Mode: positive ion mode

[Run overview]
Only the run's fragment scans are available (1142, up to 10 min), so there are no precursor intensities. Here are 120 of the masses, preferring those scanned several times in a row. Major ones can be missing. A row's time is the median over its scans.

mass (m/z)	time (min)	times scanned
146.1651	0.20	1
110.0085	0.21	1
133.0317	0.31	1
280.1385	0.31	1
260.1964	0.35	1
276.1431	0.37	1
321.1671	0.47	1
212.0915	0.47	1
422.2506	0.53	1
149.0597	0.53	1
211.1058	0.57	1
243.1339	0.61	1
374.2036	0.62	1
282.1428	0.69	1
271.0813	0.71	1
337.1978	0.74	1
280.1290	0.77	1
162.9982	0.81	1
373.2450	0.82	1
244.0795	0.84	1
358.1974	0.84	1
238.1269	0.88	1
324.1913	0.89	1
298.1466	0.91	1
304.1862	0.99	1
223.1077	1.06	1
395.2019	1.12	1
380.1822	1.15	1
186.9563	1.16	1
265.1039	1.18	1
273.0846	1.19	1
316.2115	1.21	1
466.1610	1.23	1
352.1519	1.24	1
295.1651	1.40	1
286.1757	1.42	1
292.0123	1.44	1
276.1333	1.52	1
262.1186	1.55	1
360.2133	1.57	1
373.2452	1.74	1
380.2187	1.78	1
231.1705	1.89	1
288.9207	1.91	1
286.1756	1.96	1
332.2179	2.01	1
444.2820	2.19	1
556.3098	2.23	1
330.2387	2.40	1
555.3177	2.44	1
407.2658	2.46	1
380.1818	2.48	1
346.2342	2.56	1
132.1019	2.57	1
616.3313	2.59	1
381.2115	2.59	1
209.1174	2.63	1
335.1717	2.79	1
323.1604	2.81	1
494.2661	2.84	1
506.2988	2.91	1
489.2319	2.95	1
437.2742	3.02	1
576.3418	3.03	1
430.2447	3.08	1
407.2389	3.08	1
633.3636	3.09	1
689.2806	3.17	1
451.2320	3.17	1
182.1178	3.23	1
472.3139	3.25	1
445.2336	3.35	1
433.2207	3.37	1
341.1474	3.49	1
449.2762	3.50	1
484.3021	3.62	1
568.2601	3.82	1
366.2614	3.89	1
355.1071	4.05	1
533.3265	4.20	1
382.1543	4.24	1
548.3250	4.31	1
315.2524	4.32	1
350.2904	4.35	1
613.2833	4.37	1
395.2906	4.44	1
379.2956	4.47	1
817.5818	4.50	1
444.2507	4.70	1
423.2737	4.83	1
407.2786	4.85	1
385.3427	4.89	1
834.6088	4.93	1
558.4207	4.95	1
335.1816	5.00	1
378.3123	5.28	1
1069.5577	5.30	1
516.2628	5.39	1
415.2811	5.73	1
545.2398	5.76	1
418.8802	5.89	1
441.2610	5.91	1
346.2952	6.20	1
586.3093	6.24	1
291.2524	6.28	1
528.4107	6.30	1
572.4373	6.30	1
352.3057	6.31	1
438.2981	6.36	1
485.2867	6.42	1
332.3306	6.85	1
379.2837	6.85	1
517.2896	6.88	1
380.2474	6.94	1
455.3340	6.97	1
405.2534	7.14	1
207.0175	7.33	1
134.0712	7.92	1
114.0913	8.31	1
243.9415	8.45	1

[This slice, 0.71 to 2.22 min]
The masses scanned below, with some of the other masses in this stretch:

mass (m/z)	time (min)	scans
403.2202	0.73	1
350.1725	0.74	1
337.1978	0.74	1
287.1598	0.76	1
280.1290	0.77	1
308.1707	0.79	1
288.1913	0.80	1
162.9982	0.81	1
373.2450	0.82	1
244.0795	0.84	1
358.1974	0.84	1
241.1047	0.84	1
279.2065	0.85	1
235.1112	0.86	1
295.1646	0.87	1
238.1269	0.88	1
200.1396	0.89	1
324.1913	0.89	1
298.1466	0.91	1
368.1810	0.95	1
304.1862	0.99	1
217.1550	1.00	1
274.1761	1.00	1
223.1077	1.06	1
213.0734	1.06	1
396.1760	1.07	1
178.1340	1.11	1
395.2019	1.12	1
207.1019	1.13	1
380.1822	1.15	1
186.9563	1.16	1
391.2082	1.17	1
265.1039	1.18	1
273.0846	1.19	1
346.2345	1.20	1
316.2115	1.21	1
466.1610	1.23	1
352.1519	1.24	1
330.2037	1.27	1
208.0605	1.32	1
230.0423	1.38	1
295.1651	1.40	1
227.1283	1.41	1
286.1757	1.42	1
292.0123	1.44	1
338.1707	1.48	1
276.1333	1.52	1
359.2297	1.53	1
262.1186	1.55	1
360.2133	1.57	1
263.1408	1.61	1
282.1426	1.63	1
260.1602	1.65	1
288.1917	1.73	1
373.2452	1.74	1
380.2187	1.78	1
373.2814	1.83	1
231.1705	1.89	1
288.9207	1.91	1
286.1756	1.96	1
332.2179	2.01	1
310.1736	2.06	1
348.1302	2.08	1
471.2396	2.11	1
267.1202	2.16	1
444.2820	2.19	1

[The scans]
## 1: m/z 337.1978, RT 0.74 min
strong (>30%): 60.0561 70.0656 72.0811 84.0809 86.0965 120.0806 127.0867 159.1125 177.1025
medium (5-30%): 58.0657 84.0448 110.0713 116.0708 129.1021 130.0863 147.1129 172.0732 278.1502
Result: By mass alone: 147.1129 C6H15N2O2+, 120.0806 C8H10N+, 116.0708 C5H10NO2+, 86.0965 C5H12N+, 84.0809 C5H10N+, 84.0448 C4H6NO+, 72.0811 C4H10N+, 70.0656 C4H8N+, 58.0657 C3H8N+. Commonly read as 120.0806 (phenylalanine immonium), 86.0965 (leucine or isoleucine immonium), 84.0809 (lysine or pipecolate immonium), though other structures fit. Tentative formulas, best first: C15H25N6O3+, score 0.15; C15H33N2O2S2+, score 0.08. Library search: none.

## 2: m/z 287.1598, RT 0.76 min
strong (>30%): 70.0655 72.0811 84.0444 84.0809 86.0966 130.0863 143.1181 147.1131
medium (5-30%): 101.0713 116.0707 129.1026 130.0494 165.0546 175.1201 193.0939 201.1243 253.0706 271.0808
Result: C13H23N2O5+; most likely C13H22N2O5 as [M+H]+. No structure assigned. Estimated probability 0.71. Class: Carboxylic acids and derivatives.
Peak assignments:
- m/z 70.0655 C4H8N+
- m/z 72.0811 C4H10N+
- m/z 84.0444 C4H6NO+
- m/z 84.0809 C5H10N+
- m/z 86.0966 C5H12N+
- m/z 101.0713 C4H9N2O+ (C9H14O4 lost)
- m/z 116.0707 C5H10NO2+ (C8H13NO3 lost)
- m/z 129.1026 C6H13N2O+ (C7H10O4 lost)
- m/z 130.0494 C5H8NO3+ (C8H15NO2 lost)
- m/z 130.0863 C6H12NO2+ (C7H11NO3 lost)
- m/z 143.1181 C7H15N2O+ (C6H8O4 lost)
- m/z 147.1131 C6H15N2O2+ (C7H8O3 lost)
- m/z 201.1243 C9H17N2O3+ (C4H6O2 lost)

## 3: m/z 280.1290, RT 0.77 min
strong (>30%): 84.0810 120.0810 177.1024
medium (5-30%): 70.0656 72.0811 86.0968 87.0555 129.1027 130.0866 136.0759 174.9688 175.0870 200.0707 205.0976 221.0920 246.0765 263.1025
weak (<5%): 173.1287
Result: Tentatively asparaginyl-phenylalanine, NC(=O)CC(N)C(=O)NC(Cc1ccccc1)C(=O)O or a related isomer (C13H17N3O4, [M+H]+). Estimated probability 0.68. Class: Carboxylic acids and derivatives.
Peak assignments:
- m/z 70.0656 C4H8N+
- m/z 72.0811 C4H10N+
- m/z 84.0810 C5H10N+ (C8H8N2O4 lost)
- m/z 86.0968 C5H12N+ (C8H6N2O4 lost)
- m/z 87.0555 C3H7N2O+ (C10H11NO3 lost)
- m/z 120.0810 C8H10N+ (C5H8N2O4 lost)
- m/z 129.1027 C6H13N2O+ (C7H5NO3 lost)
- m/z 130.0866 C6H12NO2+ (C7H6N2O2 lost)
- m/z 136.0759 C8H10NO+ (C5H8N2O3 lost)
- m/z 175.0870 C10H11N2O+ (C3H7NO3 lost)
- m/z 177.1024 C10H13N2O+ (C3H5NO3 lost)
- m/z 200.0707 C12H10NO2+
- m/z 205.0976 C11H13N2O2+ (C2H5NO2 lost)
- m/z 221.0920 C11H13N2O3+ (C2H5NO lost)
- m/z 263.1025 C13H15N2O4+ (NH3 lost)

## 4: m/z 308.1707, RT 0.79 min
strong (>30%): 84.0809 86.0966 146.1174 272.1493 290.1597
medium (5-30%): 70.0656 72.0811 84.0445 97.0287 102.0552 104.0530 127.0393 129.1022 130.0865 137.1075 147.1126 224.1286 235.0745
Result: Ion formula probably C13H26NO7+. Estimated probability 0.52.
Peak assignments:
- m/z 70.0656 C4H8N+
- m/z 72.0811 C4H10N+
- m/z 84.0445 C4H6NO+
- m/z 84.0809 C5H10N+
- m/z 86.0966 C5H12N+
- m/z 97.0287 C5H5O2+
- m/z 102.0552 C4H8NO2+
- m/z 127.0393 C6H7O3+
- m/z 130.0865 C6H12NO2+ (C7H14O5 lost)
- m/z 146.1174 C7H16NO2+ (C6H10O5 lost)
- m/z 224.1286 C12H18NO3+
- m/z 272.1493 C13H22NO5+ (2 H2O lost)
- m/z 290.1597 C13H24NO6+ (H2O lost)

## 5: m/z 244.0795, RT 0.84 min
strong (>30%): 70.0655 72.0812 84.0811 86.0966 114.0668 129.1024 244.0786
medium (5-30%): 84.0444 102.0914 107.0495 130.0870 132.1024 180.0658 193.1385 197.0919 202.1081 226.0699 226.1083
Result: Ion formula probably C8H15NNaO6+. This spectrum alone may not be enough to confirm it. Estimated probability 0.54.
Peak assignments:
- m/z 70.0655 C4H8N+ (C4H7NaO6 lost)
- m/z 72.0812 C4H10N+ (C4H5NaO6 lost)
- m/z 84.0444 C4H6NO+ (C4H9NaO5 lost)
- m/z 84.0811 C5H10N+ (C3H5NaO6 lost)
- m/z 86.0966 C5H12N+ (C3H3NaO6 lost)
- m/z 102.0914 C5H12NO+ (C3H3NaO5 lost)
- m/z 107.0495 C7H7O+
- m/z 130.0870 C6H12NO2+ (C2H3NaO4 lost)
- m/z 132.1024 C6H14NO2+ (C2HNaO4 lost)
- m/z 226.0699 C8H13NNaO5+ (H2O lost)
- m/z 244.0786 precursor
Structure candidates for C8H15NO6 [M+Na]+, most likely first:
- CN(C=O)C1C(O)OC(CO)C(O)C1O (11%)
- N-acetylglucosamine, CC(=O)NC1C(O)OC(CO)C(O)C1O (4%)
- none of these (85%)

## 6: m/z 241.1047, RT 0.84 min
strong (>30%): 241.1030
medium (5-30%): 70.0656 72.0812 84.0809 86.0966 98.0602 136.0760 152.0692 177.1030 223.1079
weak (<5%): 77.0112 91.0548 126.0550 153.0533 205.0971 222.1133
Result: By mass alone: 136.0760 C8H10NO+, 91.0548 C7H7+, 86.0966 C5H12N+, 84.0809 C5H10N+, 72.0812 C4H10N+, 70.0656 C4H8N+. Commonly read as 136.0760 (tyrosine immonium), 91.0548 (benzyl or tropylium), 86.0966 (leucine or isoleucine immonium), though other structures fit. No confident formula. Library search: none.

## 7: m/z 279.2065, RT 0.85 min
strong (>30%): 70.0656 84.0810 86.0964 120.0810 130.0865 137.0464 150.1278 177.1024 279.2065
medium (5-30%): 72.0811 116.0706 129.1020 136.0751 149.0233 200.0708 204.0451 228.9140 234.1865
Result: Ion formula probably C16H27N2O2+. Estimated probability 0.54.
Peak assignments:
- m/z 70.0656 C4H8N+
- m/z 72.0811 C4H10N+
- m/z 84.0810 C5H10N+ (C11H17NO2 lost)
- m/z 86.0964 C5H12N+ (C11H15NO2 lost)
- m/z 116.0706 C5H10NO2+ (C11H17N lost)
- m/z 120.0810 C8H10N+ (C8H17NO2 lost)
- m/z 129.1020 C6H13N2O+ (C10H14O lost)
- m/z 130.0865 C6H12NO2+ (C10H15N lost)
- m/z 136.0751 C8H10NO+ (C8H17NO lost)
- m/z 137.0464 C7H7NO2+•
- m/z 150.1278 C10H16N+ (C6H11NO2 lost)
- m/z 177.1024 C10H13N2O+ (C6H14O lost)
- m/z 234.1865 C15H24NO+ (CH3NO lost)
- m/z 279.2065 precursor

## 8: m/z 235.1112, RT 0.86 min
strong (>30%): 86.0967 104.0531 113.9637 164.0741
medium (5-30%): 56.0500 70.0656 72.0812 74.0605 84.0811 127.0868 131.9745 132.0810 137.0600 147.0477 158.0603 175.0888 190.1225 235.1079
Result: C9H19N2O3S+; most likely C9H18N2O3S as [M+H]+. No structure assigned. Estimated probability 0.89. Class: Carboxylic acids and derivatives.
Peak assignments:
- m/z 56.0500 C3H6N+ (C6H13NO3S lost)
- m/z 70.0656 C4H8N+ (C5H11NO3S lost)
- m/z 72.0812 C4H10N+ (C5H9NO3S lost)
- m/z 74.0605 C3H8NO+ (C6H11NO2S lost)
- m/z 84.0811 C5H10N+ (C4H9NO3S lost)
- m/z 86.0967 C5H12N+ (C4H7NO3S lost)
- m/z 104.0531 C4H10NS+ (C5H9NO3 lost)
- m/z 113.9637 C3NO2S+
- m/z 127.0868 C6H11N2O+ (C3H8O2S lost)
- m/z 132.0810 C9H10N+
- m/z 137.0600 C8H9O2+
- m/z 147.0477 C6H11O2S+ (C3H8N2O lost)
- m/z 164.0741 C6H14NO2S+ (C3H5NO lost)

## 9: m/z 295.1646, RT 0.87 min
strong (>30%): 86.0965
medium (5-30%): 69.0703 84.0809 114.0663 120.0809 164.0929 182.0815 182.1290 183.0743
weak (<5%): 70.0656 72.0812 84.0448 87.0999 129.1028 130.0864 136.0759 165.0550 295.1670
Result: C15H23N2O4+; most likely C15H22N2O4 as [M+H]+. No structure assigned. Estimated probability 0.97. Class: Carboxylic acids and derivatives.
Peak assignments:
- m/z 69.0703 C5H9+
- m/z 84.0809 C5H10N+
- m/z 86.0965 C5H12N+
- m/z 120.0809 C8H10N+ (C7H13NO4 lost)
- m/z 130.0864 C6H12NO2+ (C9H11NO2 lost)
- m/z 182.0815 C9H12NO3+ (C6H11NO lost)
- m/z 295.1670 precursor
Structure candidates for C15H22N2O4 [M+H]+, most likely first:
- Ile-Tyr, CCC(C)C(N)C(=O)NC(Cc1ccc(O)cc1)C(=O)O (27%)
- H-Leu-Tyr-OH, CC(C)CC(N)C(=O)NC(Cc1ccc(O)cc1)C(=O)O (11%)
- none of these (62%)

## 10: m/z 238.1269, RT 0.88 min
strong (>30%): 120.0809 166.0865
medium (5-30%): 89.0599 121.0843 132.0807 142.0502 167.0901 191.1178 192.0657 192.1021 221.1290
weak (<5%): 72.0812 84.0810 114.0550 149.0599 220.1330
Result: C12H17N2O3+; most likely C12H16N2O3 as [M+H]+. No structure assigned. Estimated probability 0.93. Class: Carboxylic acids and derivatives. The selected precursor is its M+1 isotope peak.

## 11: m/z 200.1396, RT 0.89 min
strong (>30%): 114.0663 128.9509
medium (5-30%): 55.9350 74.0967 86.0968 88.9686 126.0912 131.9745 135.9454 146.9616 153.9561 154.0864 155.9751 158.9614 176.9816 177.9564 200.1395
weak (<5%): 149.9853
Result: Ion formula probably C9H18N3O2+. May be an in-source fragment. Estimated probability 0.50.
Peak assignments:
- m/z 74.0967 C4H12N+ (C5H6N2O2 lost)
- m/z 86.0968 C5H12N+ (C4H6N2O2 lost)
- m/z 114.0663 C4H8N3O+ (C5H10O lost)
- m/z 126.0912 C7H12NO+ (C2H6N2O lost)
- m/z 154.0864 C8H12NO2+ (CH6N2 lost)
- m/z 200.1395 precursor

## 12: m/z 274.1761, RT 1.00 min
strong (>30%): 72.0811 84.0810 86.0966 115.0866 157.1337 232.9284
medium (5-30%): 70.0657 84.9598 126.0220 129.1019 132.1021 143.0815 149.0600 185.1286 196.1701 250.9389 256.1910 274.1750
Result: C12H24N3O4+; most likely C12H23N3O4 as [M+H]+. No structure assigned. A better scan would help confirm this. Estimated probability 0.93.
Peak assignments:
- m/z 70.0657 C4H8N+
- m/z 72.0811 C4H10N+
- m/z 84.0810 C5H10N+ (C7H14N2O4 lost)
- m/z 86.0966 C5H12N+ (C7H12N2O4 lost)
- m/z 115.0866 C5H11N2O+ (C7H13NO3 lost)
- m/z 129.1019 C6H13N2O+ (C6H11NO3 lost)
- m/z 132.1021 C6H14NO2+ (C6H10N2O2 lost)
- m/z 143.0815 C6H11N2O2+ (C6H13NO2 lost)
- m/z 149.0600 C9H9O2+
- m/z 157.1337 C8H17N2O+ (C4H7NO3 lost)
- m/z 185.1286 C9H17N2O2+ (C3H7NO2 lost)
- m/z 274.1750 precursor

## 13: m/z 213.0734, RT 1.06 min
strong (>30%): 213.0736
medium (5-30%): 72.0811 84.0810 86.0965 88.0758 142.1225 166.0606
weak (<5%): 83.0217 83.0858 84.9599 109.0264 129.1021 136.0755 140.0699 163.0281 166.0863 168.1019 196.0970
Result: By mass alone: 83.0858 C6H11+. No confident formula. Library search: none.

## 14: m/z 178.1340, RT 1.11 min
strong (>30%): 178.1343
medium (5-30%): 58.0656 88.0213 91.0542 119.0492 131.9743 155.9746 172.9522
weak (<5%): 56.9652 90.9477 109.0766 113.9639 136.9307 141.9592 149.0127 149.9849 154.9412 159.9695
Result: Ion formula probably C10H16N3+. May be an in-source fragment.

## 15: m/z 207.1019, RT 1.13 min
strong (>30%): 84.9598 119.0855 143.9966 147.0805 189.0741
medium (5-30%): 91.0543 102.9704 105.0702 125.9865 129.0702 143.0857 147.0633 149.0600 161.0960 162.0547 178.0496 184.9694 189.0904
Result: Ion formula probably C12H15O3+. Estimated probability 0.76.
Peak assignments:
- m/z 91.0543 C7H7+ (C5H8O3 lost)
- m/z 105.0702 C8H9+ (C4H6O3 lost)
- m/z 119.0855 C9H11+ (C3H4O3 lost)
- m/z 129.0702 C10H9+ (C2H6O3 lost)
- m/z 143.0857 C11H11+ (CH2O2 + H2O lost)
- m/z 147.0805 C10H11O+ (C2H4O2 lost)
- m/z 149.0600 C9H9O2+ (C3H6O lost)
- m/z 161.0960 C11H13O+ (CH2O2 lost)
- m/z 189.0904 C12H13O2+ (H2O lost)
Structure candidates for C12H14O3 [M+H]+, most likely first:
- CC(=O)C=CC=CC=CC1CCC(=O)O1 (in silico) (8%)
- 1,3a,4,6,7,8a,9,9a-octahydroazuleno[6,7-b]furan-2,8-dione, O=C1CC2CC3C(=O)CCC3=CCC2O1 (7%)
- 3a,4,5,6,9,10-hexahydro-1H-benzo[d][1]benzofuran-2,8-dione, O=C1C=C2CCCC3OC(=O)CC23CC1 (3%)
- none of these (82%)

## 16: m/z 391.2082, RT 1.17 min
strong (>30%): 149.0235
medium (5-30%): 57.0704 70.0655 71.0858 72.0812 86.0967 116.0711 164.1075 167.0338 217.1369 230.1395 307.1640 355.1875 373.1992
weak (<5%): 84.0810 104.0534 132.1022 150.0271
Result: Precursor loses 2 H2O to 355.1875. By mass alone: 164.1075 C10H14NO+, 116.0711 C5H10NO2+, 86.0967 C5H12N+, 72.0812 C4H10N+, 71.0858 C5H11+, 70.0655 C4H8N+, 57.0704 C4H9+. No confident formula. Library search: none.

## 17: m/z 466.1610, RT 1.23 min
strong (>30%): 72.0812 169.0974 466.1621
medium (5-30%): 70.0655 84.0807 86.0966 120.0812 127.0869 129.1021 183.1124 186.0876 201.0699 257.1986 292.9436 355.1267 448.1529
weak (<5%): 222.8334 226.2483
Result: Tentative formulas, best first: C24H24N3O7+, score 0.66; C19H29N3NaO7S+, score 0.16. The first would be C24H23N3O7 as [M+H]+. Under C24H24N3O7+: assigned ions: 448.1529 C24H22N3O6+, 201.0699 C16H9+, 186.0876 C7H12N3O3+, 183.1124 C9H15N2O2+, 169.0974 C8H13N2O2+, 129.1021 C6H13N2O+, 127.0869 C6H11N2O+, 120.0812 C8H10N+, 86.0966 C5H12N+, 84.0807 C5H10N+, 72.0812 C4H10N+, 70.0655 C4H8N+. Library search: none.

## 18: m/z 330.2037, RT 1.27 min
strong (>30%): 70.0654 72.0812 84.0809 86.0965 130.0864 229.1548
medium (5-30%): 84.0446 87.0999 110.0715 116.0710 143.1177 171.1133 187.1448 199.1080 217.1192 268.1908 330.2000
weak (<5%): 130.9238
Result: C15H28N3O5+; most likely C15H27N3O5 as [M+H]+. No structure assigned. Estimated probability 0.85.
Peak assignments:
- m/z 70.0654 C4H8N+
- m/z 72.0812 C4H10N+
- m/z 84.0446 C4H6NO+
- m/z 84.0809 C5H10N+
- m/z 86.0965 C5H12N+
- m/z 110.0715 C5H8N3+
- m/z 116.0710 C5H10NO2+
- m/z 130.0864 C6H12NO2+
- m/z 143.1177 C7H15N2O+ (C8H13NO4 lost)
- m/z 171.1133 C8H15N2O2+ (C7H13NO3 lost)
- m/z 187.1448 C9H19N2O2+ (C6H9NO3 lost)
- m/z 199.1080 C9H15N2O3+ (C6H13NO2 lost)
- m/z 217.1192 C9H17N2O4+ (C6H11NO lost)
- m/z 229.1548 C11H21N2O3+ (C4H7NO2 lost)
- m/z 330.2000 precursor

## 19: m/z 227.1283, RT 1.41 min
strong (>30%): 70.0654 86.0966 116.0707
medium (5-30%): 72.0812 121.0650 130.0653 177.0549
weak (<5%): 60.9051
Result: By mass alone: 130.0653 C9H8N+, 86.0966 C5H12N+, 72.0812 C4H10N+, 70.0654 C4H8N+. Commonly read as 86.0966 (leucine or isoleucine immonium), 70.0654 (proline immonium), though other structures fit. No confident formula. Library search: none.

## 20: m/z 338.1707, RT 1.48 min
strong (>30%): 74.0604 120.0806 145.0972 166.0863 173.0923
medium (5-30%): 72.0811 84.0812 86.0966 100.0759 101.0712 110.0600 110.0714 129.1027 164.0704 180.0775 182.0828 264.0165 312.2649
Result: Tentatively Thr-Ala-Phe, CC(NC(=O)C(N)C(C)O)C(=O)NC(Cc1ccccc1)C(=O)O or a related isomer (C16H23N3O5, [M+H]+). Estimated probability 0.52.
Peak assignments:
- m/z 72.0811 C4H10N+
- m/z 74.0604 C3H8NO+
- m/z 84.0812 C5H10N+
- m/z 86.0966 C5H12N+
- m/z 100.0759 C5H10NO+
- m/z 101.0712 C4H9N2O+
- m/z 110.0600 C6H8NO+
- m/z 110.0714 C5H8N3+
- m/z 120.0806 C8H10N+
- m/z 129.1027 C6H13N2O+
- m/z 145.0972 C6H13N2O2+ (C10H11NO3 lost)
- m/z 164.0704 C9H10NO2+ (C7H14N2O3 lost)
- m/z 166.0863 C9H12NO2+ (C7H12N2O3 lost)
- m/z 173.0923 C7H13N2O3+ (C9H11NO2 lost)
- m/z 180.0775 C8H10N3O2+ (C8H14O3 lost)
Structure candidates for C16H23N3O5 [M+H]+, most likely first:
- Thr-Ala-Phe, CC(NC(=O)C(N)C(C)O)C(=O)NC(Cc1ccccc1)C(=O)O (27%)
- Ala-Thr-Phe, CC(N)C(=O)NC(C(=O)NC(Cc1ccccc1)C(=O)O)C(C)O (5%)
- none of these (68%)

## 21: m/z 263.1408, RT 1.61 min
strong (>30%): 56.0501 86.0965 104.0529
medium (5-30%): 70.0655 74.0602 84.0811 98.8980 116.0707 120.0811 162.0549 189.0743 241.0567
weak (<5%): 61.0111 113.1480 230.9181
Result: Ion formula probably C11H23N2O3S+. A better scan would help confirm this. Estimated probability 0.73.
Peak assignments:
- m/z 56.0501 C3H6N+
- m/z 61.0111 C2H5S+
- m/z 70.0655 C4H8N+ (C7H15NO3S lost)
- m/z 74.0602 C3H8NO+ (C8H15NO2S lost)
- m/z 84.0811 C5H10N+ (C6H13NO3S lost)
- m/z 86.0965 C5H12N+ (C6H11NO3S lost)
- m/z 104.0529 C4H10NS+ (C7H13NO3 lost)
- m/z 116.0707 C5H10NO2+ (C6H13NOS lost)
- m/z 120.0811 C8H10N+
Structure candidates for C11H22N2O3S [M+H]+, most likely first:
- methionylisoleucine, CCC(C)C(NC(=O)C(N)CCSC)C(=O)O (27%)
- Met-Leu, CSCCC(N)C(=O)NC(CC(C)C)C(=O)O (11%)
- none of these (62%)

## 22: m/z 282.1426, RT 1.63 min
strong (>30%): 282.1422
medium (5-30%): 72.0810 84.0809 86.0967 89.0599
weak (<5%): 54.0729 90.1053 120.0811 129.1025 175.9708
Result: By mass alone: 129.1025 C6H13N2O+, 89.0599 C4H9O2+, 86.0967 C5H12N+, 84.0809 C5H10N+, 72.0810 C4H10N+. Commonly read as 89.0599 (polyethylene glycol unit), 86.0967 (leucine or isoleucine immonium), 84.0809 (lysine or pipecolate immonium), though other structures fit. No confident formula. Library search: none.

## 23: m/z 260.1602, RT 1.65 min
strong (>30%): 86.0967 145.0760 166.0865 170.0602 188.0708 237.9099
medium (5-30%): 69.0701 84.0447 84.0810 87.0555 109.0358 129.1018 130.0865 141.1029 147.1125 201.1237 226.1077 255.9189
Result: Ion formula probably C11H22N3O4+. Estimated probability 0.50.
Peak assignments:
- m/z 69.0701 C5H9+ (C6H13N3O4 lost)
- m/z 84.0447 C4H6NO+ (C7H16N2O3 lost)
- m/z 84.0810 C5H10N+ (C6H12N2O4 lost)
- m/z 86.0967 C5H12N+ (C6H10N2O4 lost)
- m/z 87.0555 C3H7N2O+ (C8H15NO3 lost)
- m/z 129.1018 C6H13N2O+ (C5H9NO3 lost)
- m/z 130.0865 C6H12NO2+ (C5H10N2O2 lost)
- m/z 141.1029 C7H13N2O+ (C4H9NO3 lost)
- m/z 145.0760 C9H9N2+
- m/z 147.1125 C6H15N2O2+ (C5H7NO2 lost)
- m/z 166.0865 C9H12NO2+
- m/z 201.1237 C9H17N2O3+ (C2H5NO lost)

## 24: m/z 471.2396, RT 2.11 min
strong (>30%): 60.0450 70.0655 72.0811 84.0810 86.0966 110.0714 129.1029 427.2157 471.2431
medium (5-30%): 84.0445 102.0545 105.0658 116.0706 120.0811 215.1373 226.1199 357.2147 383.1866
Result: Ion formula probably C19H36N4NaO8+. Another ion of the same compound would help confirm this. Estimated probability 0.80.
Peak assignments:
- m/z 60.0450 C2H6NO+
- m/z 70.0655 C4H8N+
- m/z 72.0811 C4H10N+
- m/z 84.0445 C4H6NO+
- m/z 84.0810 C5H10N+
- m/z 86.0966 C5H12N+
- m/z 102.0545 C4H8NO2+
- m/z 105.0658 C3H9N2O2+
- m/z 110.0714 C5H8N3+
- m/z 116.0706 C5H10NO2+
- m/z 120.0811 C8H10N+
- m/z 129.1029 C6H13N2O+
- m/z 215.1373 C8H20N2NaO3+
- m/z 357.2147 C16H29N4O5+ (C3H7NaO3 lost)
- m/z 427.2157 C17H32N4NaO7+ (C2H4O lost)
- m/z 471.2431 precursor

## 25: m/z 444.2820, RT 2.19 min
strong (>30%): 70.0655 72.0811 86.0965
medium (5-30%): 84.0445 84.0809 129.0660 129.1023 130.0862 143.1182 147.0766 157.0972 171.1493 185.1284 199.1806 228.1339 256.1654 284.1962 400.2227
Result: Ion formula probably C20H38N5O6+. Estimated probability 0.50.
Peak assignments:
- m/z 70.0655 C4H8N+
- m/z 72.0811 C4H10N+
- m/z 84.0445 C4H6NO+
- m/z 84.0809 C5H10N+
- m/z 86.0965 C5H12N+
- m/z 129.0660 C5H9N2O2+
- m/z 129.1023 C6H13N2O+
- m/z 130.0862 C6H12NO2+
- m/z 143.1182 C7H15N2O+
- m/z 147.0766 C5H11N2O3+
- m/z 157.0972 C7H13N2O2+
- m/z 171.1493 C9H19N2O+
- m/z 185.1284 C9H17N2O2+
- m/z 199.1806 C11H23N2O+
- m/z 228.1339 C10H18N3O3+
- m/z 256.1654 C12H22N3O3+ (C8H16N2O3 lost)
- m/z 284.1962 C14H26N3O3+ (C6H12N2O3 lost)

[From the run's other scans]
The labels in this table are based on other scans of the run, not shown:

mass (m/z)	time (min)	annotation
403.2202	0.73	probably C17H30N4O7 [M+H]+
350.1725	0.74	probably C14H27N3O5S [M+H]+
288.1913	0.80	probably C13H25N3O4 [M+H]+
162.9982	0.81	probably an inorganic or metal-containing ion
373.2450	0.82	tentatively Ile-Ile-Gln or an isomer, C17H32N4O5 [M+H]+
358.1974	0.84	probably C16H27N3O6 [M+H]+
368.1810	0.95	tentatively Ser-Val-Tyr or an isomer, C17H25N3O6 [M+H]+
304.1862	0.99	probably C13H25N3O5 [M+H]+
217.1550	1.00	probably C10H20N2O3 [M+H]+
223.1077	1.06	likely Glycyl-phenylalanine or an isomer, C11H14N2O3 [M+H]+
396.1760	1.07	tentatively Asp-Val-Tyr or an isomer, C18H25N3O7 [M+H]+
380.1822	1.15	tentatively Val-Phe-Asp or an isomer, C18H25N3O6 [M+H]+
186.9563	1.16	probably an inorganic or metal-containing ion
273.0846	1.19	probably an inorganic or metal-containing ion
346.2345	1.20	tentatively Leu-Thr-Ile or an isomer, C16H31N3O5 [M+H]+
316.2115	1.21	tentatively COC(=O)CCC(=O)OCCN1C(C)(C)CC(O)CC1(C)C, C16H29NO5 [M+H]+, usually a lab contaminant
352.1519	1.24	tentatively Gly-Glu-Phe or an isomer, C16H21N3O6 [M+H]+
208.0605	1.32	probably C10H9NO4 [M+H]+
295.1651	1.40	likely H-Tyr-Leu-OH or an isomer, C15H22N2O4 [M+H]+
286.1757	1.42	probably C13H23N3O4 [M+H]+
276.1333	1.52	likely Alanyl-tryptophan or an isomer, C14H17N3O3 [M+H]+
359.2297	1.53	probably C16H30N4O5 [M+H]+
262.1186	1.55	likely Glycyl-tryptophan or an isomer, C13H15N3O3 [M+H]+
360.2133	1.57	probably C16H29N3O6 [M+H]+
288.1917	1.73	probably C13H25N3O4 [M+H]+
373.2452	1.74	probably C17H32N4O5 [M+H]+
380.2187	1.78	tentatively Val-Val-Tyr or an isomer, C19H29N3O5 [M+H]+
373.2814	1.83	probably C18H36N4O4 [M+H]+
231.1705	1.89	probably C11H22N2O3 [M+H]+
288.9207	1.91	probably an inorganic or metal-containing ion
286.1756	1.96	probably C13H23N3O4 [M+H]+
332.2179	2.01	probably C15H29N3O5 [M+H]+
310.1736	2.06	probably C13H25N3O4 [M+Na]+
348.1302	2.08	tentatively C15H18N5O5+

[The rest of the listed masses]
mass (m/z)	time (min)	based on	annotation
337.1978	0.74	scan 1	unknown
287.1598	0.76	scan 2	probably C13H22N2O5 [M+H]+
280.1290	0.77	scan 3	tentatively asparaginyl-phenylalanine or an isomer, C13H17N3O4 [M+H]+
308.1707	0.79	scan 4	tentatively C13H26NO7+
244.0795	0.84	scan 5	tentatively C8H15NNaO6+
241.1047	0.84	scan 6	unknown
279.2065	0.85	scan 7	tentatively C16H27N2O2+
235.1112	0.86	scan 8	probably C9H18N2O3S [M+H]+
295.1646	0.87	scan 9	probably C15H22N2O4 [M+H]+
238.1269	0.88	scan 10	perhaps an isotope peak of C12H17N2O3+
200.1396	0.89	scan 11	tentatively C9H18N3O2+
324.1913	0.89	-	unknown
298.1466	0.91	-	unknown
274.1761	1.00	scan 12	probably C12H23N3O4 [M+H]+
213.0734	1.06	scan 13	unknown
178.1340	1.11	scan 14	tentatively C10H16N3+
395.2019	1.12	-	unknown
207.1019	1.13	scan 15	tentatively C12H15O3+
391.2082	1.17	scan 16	unknown
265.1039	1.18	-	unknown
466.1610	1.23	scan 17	unknown
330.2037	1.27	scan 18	probably C15H27N3O5 [M+H]+
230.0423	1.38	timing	probably [M+Na]+ of the molecule that gives 208.0605 (C10H9NO4)
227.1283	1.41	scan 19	unknown
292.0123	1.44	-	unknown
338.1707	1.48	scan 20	tentatively Thr-Ala-Phe or an isomer, C16H23N3O5 [M+H]+
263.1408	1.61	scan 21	tentatively C11H23N2O3S+
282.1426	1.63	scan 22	unknown
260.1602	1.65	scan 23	tentatively C11H22N3O4+
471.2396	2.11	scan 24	tentatively C19H36N4NaO8+
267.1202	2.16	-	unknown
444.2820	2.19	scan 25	tentatively C20H38N5O6+

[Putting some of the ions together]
- At 1.32 min, 2 masses probably come from one molecule, C10H9NO4: 208.0605 [M+H]+ and 230.0423 [M+Na]+.